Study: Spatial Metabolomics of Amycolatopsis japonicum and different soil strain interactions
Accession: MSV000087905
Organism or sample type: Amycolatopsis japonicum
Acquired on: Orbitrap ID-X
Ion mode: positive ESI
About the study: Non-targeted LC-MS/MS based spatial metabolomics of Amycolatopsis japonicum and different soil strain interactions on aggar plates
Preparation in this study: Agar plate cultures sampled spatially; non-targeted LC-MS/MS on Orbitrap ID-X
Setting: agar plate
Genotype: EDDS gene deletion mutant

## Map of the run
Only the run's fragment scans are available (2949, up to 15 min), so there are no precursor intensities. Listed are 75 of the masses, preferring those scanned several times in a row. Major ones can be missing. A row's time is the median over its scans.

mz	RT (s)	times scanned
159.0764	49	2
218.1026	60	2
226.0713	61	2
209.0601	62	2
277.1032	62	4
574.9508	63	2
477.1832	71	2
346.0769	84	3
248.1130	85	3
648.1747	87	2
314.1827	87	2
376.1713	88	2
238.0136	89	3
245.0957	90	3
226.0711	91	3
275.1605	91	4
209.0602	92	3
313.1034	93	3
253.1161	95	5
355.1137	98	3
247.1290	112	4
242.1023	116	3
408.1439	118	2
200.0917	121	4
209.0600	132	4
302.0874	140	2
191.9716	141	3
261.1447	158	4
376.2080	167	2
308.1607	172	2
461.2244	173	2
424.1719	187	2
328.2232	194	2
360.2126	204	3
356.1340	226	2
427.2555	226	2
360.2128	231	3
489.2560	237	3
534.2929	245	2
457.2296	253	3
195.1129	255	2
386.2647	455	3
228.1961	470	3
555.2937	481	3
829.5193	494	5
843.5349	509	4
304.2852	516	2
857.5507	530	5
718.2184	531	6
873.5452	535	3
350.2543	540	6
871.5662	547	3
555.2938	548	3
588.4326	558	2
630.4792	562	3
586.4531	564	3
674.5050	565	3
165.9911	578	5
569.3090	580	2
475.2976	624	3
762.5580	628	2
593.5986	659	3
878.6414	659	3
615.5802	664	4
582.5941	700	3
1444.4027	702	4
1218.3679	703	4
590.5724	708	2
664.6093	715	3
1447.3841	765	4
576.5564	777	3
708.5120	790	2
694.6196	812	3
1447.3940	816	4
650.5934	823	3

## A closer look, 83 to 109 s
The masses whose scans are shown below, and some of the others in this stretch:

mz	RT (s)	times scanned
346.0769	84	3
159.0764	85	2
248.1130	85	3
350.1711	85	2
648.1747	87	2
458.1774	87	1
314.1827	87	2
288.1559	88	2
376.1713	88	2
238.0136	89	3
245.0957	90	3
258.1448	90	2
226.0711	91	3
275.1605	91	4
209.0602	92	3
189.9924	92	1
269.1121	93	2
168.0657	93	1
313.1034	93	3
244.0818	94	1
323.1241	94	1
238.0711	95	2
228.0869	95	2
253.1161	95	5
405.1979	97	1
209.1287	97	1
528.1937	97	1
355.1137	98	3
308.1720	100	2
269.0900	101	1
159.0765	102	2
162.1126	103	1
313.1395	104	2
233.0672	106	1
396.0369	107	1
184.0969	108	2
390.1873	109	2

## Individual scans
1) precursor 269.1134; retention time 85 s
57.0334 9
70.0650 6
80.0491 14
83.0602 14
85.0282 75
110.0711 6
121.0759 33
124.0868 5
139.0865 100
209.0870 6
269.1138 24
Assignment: Ion formula C12H17N2O5+; adduct and structure open. Confidence 0.90.
Annotated peaks:
- 57.0334: C3H5O+
- 70.0650: C4H8N+
- 80.0491: C5H6N+
- 83.0602: C4H7N2+
- 85.0282: C4H5O2+
- 121.0759: C7H9N2+
- 139.0865: C7H11N2O+
- 269.1138: C12H17N2O5+ (precursor)

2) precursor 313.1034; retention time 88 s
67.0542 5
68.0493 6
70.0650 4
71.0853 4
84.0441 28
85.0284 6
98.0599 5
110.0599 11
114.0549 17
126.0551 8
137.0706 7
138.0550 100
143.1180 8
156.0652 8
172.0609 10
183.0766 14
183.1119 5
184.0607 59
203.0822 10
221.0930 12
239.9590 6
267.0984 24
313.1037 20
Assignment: Ion formula C13H17N2O7+; adduct and structure open. Confidence 0.99.
Annotated peaks:
- 67.0542: C5H7+
- 68.0493: C4H6N+
- 70.0650: C4H8N+
- 71.0853: C5H11+
- 84.0441: C4H6NO+
- 85.0284: C4H5O2+
- 98.0599: C5H8NO+
- 110.0599: C6H8NO+
- 114.0549: C5H8NO2+
- 126.0551: C6H8NO2+
- 137.0706: C7H9N2O+
- 138.0550: C7H8NO2+
- 156.0652: C7H10NO3+
- 172.0609: C7H10NO4+
- 183.0766: C8H11N2O3+
- 183.1119: C9H15N2O2+
- 184.0607: C8H10NO4+
- 203.0822: C11H11N2O2+
- 313.1037: C13H17N2O7+ (precursor)

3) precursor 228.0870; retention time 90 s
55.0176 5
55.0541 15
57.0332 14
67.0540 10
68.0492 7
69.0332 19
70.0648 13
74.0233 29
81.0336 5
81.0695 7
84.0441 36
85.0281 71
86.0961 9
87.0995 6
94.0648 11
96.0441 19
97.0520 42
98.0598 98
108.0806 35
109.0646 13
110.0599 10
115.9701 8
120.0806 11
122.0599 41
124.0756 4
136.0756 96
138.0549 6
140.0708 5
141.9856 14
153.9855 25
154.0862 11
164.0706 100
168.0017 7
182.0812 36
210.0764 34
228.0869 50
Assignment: Ion formula C10H14NO5+; adduct and structure open. Confidence 1.00.
Annotated peaks:
- 55.0176: C3H3O+
- 55.0541: C4H7+
- 57.0332: C3H5O+
- 67.0540: C5H7+
- 68.0492: C4H6N+
- 69.0332: C4H5O+
- 70.0648: C4H8N+
- 74.0233: C2H4NO2+
- 81.0336: C5H5O+
- 81.0695: C6H9+
- 84.0441: C4H6NO+
- 85.0281: C4H5O2+
- 94.0648: C6H8N+
- 96.0441: C5H6NO+
- 98.0598: C5H8NO+
- 108.0806: C7H10N+
- 109.0646: C7H9O+
- 110.0599: C6H8NO+
- 120.0806: C8H10N+
- 122.0599: C7H8NO+
- 124.0756: C7H10NO+
- 136.0756: C8H10NO+ (C2H4O4 lost)
- 138.0549: C7H8NO2+ (C3H6O3 lost)
- 140.0708: C7H10NO2+ (C3H4O3 lost)
- 154.0862: C8H12NO2+ (C2H2O3 lost)
- 164.0706: C9H10NO2+ (CH2O2 + H2O lost)
- 182.0812: C9H12NO3+ (CH2O2 lost)
- 210.0764: C10H12NO4+ (H2O lost)
- 228.0869: C10H14NO5+ (precursor)

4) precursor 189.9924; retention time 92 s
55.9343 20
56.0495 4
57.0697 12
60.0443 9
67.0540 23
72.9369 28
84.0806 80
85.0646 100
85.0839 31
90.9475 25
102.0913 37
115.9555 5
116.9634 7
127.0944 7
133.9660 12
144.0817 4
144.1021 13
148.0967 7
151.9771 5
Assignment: Reads as inorganic or metal-containing ion. A better scan would help confirm this. Confidence 0.78.

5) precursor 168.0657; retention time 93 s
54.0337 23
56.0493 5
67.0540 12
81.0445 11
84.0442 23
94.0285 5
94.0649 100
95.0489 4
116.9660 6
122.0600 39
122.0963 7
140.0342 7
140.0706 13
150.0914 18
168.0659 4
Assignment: Ion formula C8H10NO3+; adduct and structure open. Confidence 1.00.
Annotated peaks:
- 54.0337: C3H4N+
- 56.0493: C3H6N+
- 67.0540: C5H7+
- 84.0442: C4H6NO+ (C4H4O2 lost)
- 94.0285: C5H4NO+ (C3H6O2 lost)
- 94.0649: C6H8N+ (C2H2O3 lost)
- 95.0489: C6H7O+ (C2H3NO2 lost)
- 122.0600: C7H8NO+ (CH2O2 lost)
- 140.0342: C6H6NO3+ (C2H4 lost)
- 140.0706: C7H10NO2+ (CO lost)
- 168.0659: C8H10NO3+ (precursor)

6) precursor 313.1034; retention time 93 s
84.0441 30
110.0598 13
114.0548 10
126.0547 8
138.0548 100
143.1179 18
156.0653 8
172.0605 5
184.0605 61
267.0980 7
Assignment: Ion formula C13H17N2O7+; adduct and structure open. Confidence 0.99.
Annotated peaks:
- 84.0441: C4H6NO+
- 110.0598: C6H8NO+
- 114.0548: C5H8NO2+
- 126.0547: C6H8NO2+
- 138.0548: C7H8NO2+
- 156.0653: C7H10NO3+
- 172.0605: C7H10NO4+
- 184.0605: C8H10NO4+
- 267.0980: C12H15N2O5+ (CH2O2 lost)

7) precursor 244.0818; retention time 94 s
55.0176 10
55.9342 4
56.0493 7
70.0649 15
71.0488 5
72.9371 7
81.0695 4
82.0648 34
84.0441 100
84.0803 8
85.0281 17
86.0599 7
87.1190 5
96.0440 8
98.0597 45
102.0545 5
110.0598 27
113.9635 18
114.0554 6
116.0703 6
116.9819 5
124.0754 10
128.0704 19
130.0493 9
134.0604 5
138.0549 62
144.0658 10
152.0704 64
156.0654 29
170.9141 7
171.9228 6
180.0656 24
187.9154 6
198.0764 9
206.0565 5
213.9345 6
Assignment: Ion formula C10H14NO6+; adduct and structure open. Confidence 0.99.
Chance of each structure for C10H13NO6 [M+H]+:
- 2-(2,6-dioxopiperidin-1-yl)pentanedioic acid, O=C(O)CCC(C(=O)O)N1C(=O)CCCC1=O (11%)
- something else (89%)
Annotated peaks:
- 55.0176: C3H3O+
- 56.0493: C3H6N+
- 70.0649: C4H8N+
- 71.0488: C4H7O+
- 81.0695: C6H9+
- 82.0648: C5H8N+
- 84.0441: C4H6NO+
- 84.0803: C5H10N+
- 85.0281: C4H5O2+
- 86.0599: C4H8NO+
- 96.0440: C5H6NO+
- 98.0597: C5H8NO+
- 102.0545: C4H8NO2+
- 110.0598: C6H8NO+
- 114.0554: C5H8NO2+
- 116.0703: C5H10NO2+
- 116.9819: C3HO5+
- 124.0754: C7H10NO+
- 128.0704: C6H10NO2+
- 130.0493: C5H8NO3+
- 134.0604: C8H8NO+
- 138.0549: C7H8NO2+
- 144.0658: C6H10NO3+
- 152.0704: C8H10NO2+ (C2H4O4 lost)
- 156.0654: C7H10NO3+ (C3H4O3 lost)
- 180.0656: C9H10NO3+ (CH2O2 + H2O lost)
- 198.0764: C9H12NO4+ (CH2O2 lost)

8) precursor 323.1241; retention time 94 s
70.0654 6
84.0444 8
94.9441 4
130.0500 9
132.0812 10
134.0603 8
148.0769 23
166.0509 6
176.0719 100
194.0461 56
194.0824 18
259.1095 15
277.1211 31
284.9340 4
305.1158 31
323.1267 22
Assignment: Best ion formula, uncertain: C15H19N2O6+. The call may need more than this one scan.

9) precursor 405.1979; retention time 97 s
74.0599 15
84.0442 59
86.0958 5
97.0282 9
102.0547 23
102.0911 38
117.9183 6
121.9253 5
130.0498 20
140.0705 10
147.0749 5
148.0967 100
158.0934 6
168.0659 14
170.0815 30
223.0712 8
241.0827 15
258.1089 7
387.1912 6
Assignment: Likely formula C16H28N4O8 ([M+H]+, ion C16H29N4O8+). Confidence 0.98. Class: Carboxylic acids and derivatives.
Annotated peaks:
- 74.0599: C3H8NO+
- 84.0442: C4H6NO+
- 86.0958: C5H12N+
- 97.0282: C5H5O2+
- 102.0547: C4H8NO2+
- 102.0911: C5H12NO+
- 130.0498: C5H8NO3+
- 140.0705: C7H10NO2+
- 148.0967: C6H14NO3+
- 168.0659: C8H10NO3+
- 170.0815: C8H12NO3+
- 258.1089: C10H16N3O5+

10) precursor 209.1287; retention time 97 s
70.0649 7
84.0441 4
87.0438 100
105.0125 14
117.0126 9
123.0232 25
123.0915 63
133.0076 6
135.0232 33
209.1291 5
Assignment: Best ion formula, uncertain: C11H17N2O2+. A better scan would help confirm this. Confidence 0.88.
Annotated peaks:
- 70.0649: C4H8N+
- 84.0441: C4H6NO+
- 87.0438: C4H7O2+
- 123.0915: C7H11N2+ (C4H6O2 lost)
- 209.1291: C11H17N2O2+ (precursor)

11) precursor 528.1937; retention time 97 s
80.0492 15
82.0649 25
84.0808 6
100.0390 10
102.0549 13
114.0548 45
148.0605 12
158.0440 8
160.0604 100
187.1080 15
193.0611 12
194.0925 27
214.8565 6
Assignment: By mass alone: 160.0604 C6H10NO4+, 148.0605 C5H10NO4+, 114.0548 C5H8NO2+, 102.0549 C4H8NO2+, 100.0390 C4H6NO2+, 84.0808 C5H10N+, 82.0649 C5H8N+, 80.0492 C5H6N+. No formula scored well. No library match.

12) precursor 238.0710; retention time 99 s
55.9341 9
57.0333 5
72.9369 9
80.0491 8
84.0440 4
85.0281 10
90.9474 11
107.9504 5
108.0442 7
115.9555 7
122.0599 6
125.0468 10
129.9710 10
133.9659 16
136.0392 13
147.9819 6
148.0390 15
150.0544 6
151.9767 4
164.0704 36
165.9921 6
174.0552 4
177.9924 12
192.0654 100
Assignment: Likely formula C11H11NO5 ([M+H]+, ion C11H12NO5+). Confidence 0.97.
Annotated peaks:
- 57.0333: C3H5O+
- 80.0491: C5H6N+
- 84.0440: C4H6NO+
- 85.0281: C4H5O2+
- 108.0442: C6H6NO+
- 122.0599: C7H8NO+
- 125.0468: C6H7NO2+•
- 136.0392: C7H6NO2+
- 148.0390: C8H6NO2+ (C3H6O3 lost)
- 150.0544: C8H8NO2+ (C3H4O3 lost)
- 164.0704: C9H10NO2+ (C2H2O3 lost)
- 174.0552: C10H8NO2+ (CH2O2 + H2O lost)
- 192.0654: C10H10NO3+ (CH2O2 lost)

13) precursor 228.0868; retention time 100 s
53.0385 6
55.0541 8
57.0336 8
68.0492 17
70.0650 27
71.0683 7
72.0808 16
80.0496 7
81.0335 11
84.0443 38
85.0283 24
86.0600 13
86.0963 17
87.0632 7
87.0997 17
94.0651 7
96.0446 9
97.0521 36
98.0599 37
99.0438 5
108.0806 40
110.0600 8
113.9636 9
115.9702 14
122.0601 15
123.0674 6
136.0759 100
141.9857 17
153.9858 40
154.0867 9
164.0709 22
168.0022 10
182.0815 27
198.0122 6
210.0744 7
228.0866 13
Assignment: Ion formula C10H14NO5+; adduct and structure open. Confidence 1.00. Class: Carboxylic acids and derivatives.
Annotated peaks:
- 53.0385: C4H5+
- 55.0541: C4H7+
- 57.0336: C3H5O+
- 68.0492: C4H6N+
- 70.0650: C4H8N+
- 72.0808: C4H10N+
- 80.0496: C5H6N+
- 81.0335: C5H5O+
- 84.0443: C4H6NO+
- 85.0283: C4H5O2+
- 86.0600: C4H8NO+
- 94.0651: C6H8N+
- 96.0446: C5H6NO+
- 98.0599: C5H8NO+
- 99.0438: C5H7O2+
- 108.0806: C7H10N+
- 110.0600: C6H8NO+
- 122.0601: C7H8NO+
- 136.0759: C8H10NO+ (C2H4O4 lost)
- 154.0867: C8H12NO2+ (C2H2O3 lost)
- 164.0709: C9H10NO2+ (CH2O2 + H2O lost)
- 182.0815: C9H12NO3+ (CH2O2 lost)
- 228.0866: C10H14NO5+ (precursor)

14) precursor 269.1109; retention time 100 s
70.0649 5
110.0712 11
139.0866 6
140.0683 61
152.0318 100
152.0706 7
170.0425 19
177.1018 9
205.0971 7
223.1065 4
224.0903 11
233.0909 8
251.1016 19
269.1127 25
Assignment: Likely formula C10H18N2O5 ([M+Na]+, ion C10H18N2NaO5+). Confidence 0.95.
Chance of each structure for C10H18N2O5 [M+Na]+:
- gamma-glutamylvaline, CC(C)C(NC(=O)CCC(N)C(=O)O)C(=O)O (9%)
- CC(C)C(N)C(=O)OC(=O)CCC(N)C(=O)O (7%)
- something else (84%)
Annotated peaks:
- 70.0649: C4H8N+
- 139.0866: C7H11N2O+
- 140.0683: C5H11NNaO2+
- 152.0318: C5H7NNaO3+
- 152.0706: C8H10NO2+
- 170.0425: C5H9NNaO4+ (C5H9NO lost)
- 177.1018: C10H13N2O+
- 269.1127: C10H18N2NaO5+ (precursor)

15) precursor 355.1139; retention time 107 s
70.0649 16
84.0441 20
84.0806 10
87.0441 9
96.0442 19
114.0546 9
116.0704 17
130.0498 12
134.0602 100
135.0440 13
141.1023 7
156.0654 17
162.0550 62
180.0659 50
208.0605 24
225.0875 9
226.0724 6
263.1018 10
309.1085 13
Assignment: Best ion formula, uncertain: C15H19N2O8+. Confidence 0.63.
Annotated peaks:
- 70.0649: C4H8N+
- 84.0441: C4H6NO+
- 84.0806: C5H10N+
- 87.0441: C4H7O2+
- 96.0442: C5H6NO+
- 114.0546: C5H8NO2+
- 116.0704: C5H10NO2+
- 130.0498: C5H8NO3+
- 134.0602: C8H8NO+
- 135.0440: C8H7O2+
- 141.1023: C7H13N2O+
- 156.0654: C7H10NO3+
- 162.0550: C9H8NO2+
- 180.0659: C9H10NO3+
- 208.0605: C10H10NO4+
- 225.0875: C10H13N2O4+
- 263.1018: C13H15N2O4+ (C2H4O4 lost)
- 309.1085: C14H17N2O6+ (CH2O2 lost)

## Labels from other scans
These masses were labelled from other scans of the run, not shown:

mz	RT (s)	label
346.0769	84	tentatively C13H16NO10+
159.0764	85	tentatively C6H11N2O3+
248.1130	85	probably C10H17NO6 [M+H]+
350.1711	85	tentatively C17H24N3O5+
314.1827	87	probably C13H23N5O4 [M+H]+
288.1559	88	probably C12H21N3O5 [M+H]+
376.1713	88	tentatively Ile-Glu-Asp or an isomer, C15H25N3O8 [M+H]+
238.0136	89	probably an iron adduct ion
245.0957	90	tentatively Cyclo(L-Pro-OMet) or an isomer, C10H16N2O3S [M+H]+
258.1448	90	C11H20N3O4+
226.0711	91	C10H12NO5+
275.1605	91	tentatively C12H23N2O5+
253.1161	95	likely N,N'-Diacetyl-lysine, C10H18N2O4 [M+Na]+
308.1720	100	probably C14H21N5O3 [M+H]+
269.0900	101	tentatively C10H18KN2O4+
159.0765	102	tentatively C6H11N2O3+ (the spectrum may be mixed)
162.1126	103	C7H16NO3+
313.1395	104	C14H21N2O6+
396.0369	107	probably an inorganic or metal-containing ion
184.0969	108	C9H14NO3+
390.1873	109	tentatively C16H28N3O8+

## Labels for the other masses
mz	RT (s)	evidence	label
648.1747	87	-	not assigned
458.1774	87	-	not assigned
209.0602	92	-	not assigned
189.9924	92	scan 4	probably an inorganic or metal-containing ion
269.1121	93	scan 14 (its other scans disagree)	probably C10H18N2O5 [M+Na]+
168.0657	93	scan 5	C8H10NO3+
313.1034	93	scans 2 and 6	C13H17N2O7+
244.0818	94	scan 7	C10H14NO6+
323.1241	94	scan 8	tentatively C15H19N2O6+
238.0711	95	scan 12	probably C11H11NO5 [M+H]+
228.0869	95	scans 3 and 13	C10H14NO5+
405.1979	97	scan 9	probably C16H28N4O8 [M+H]+
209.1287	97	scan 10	tentatively C11H17N2O2+
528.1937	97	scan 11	not assigned
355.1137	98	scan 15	tentatively C15H19N2O8+
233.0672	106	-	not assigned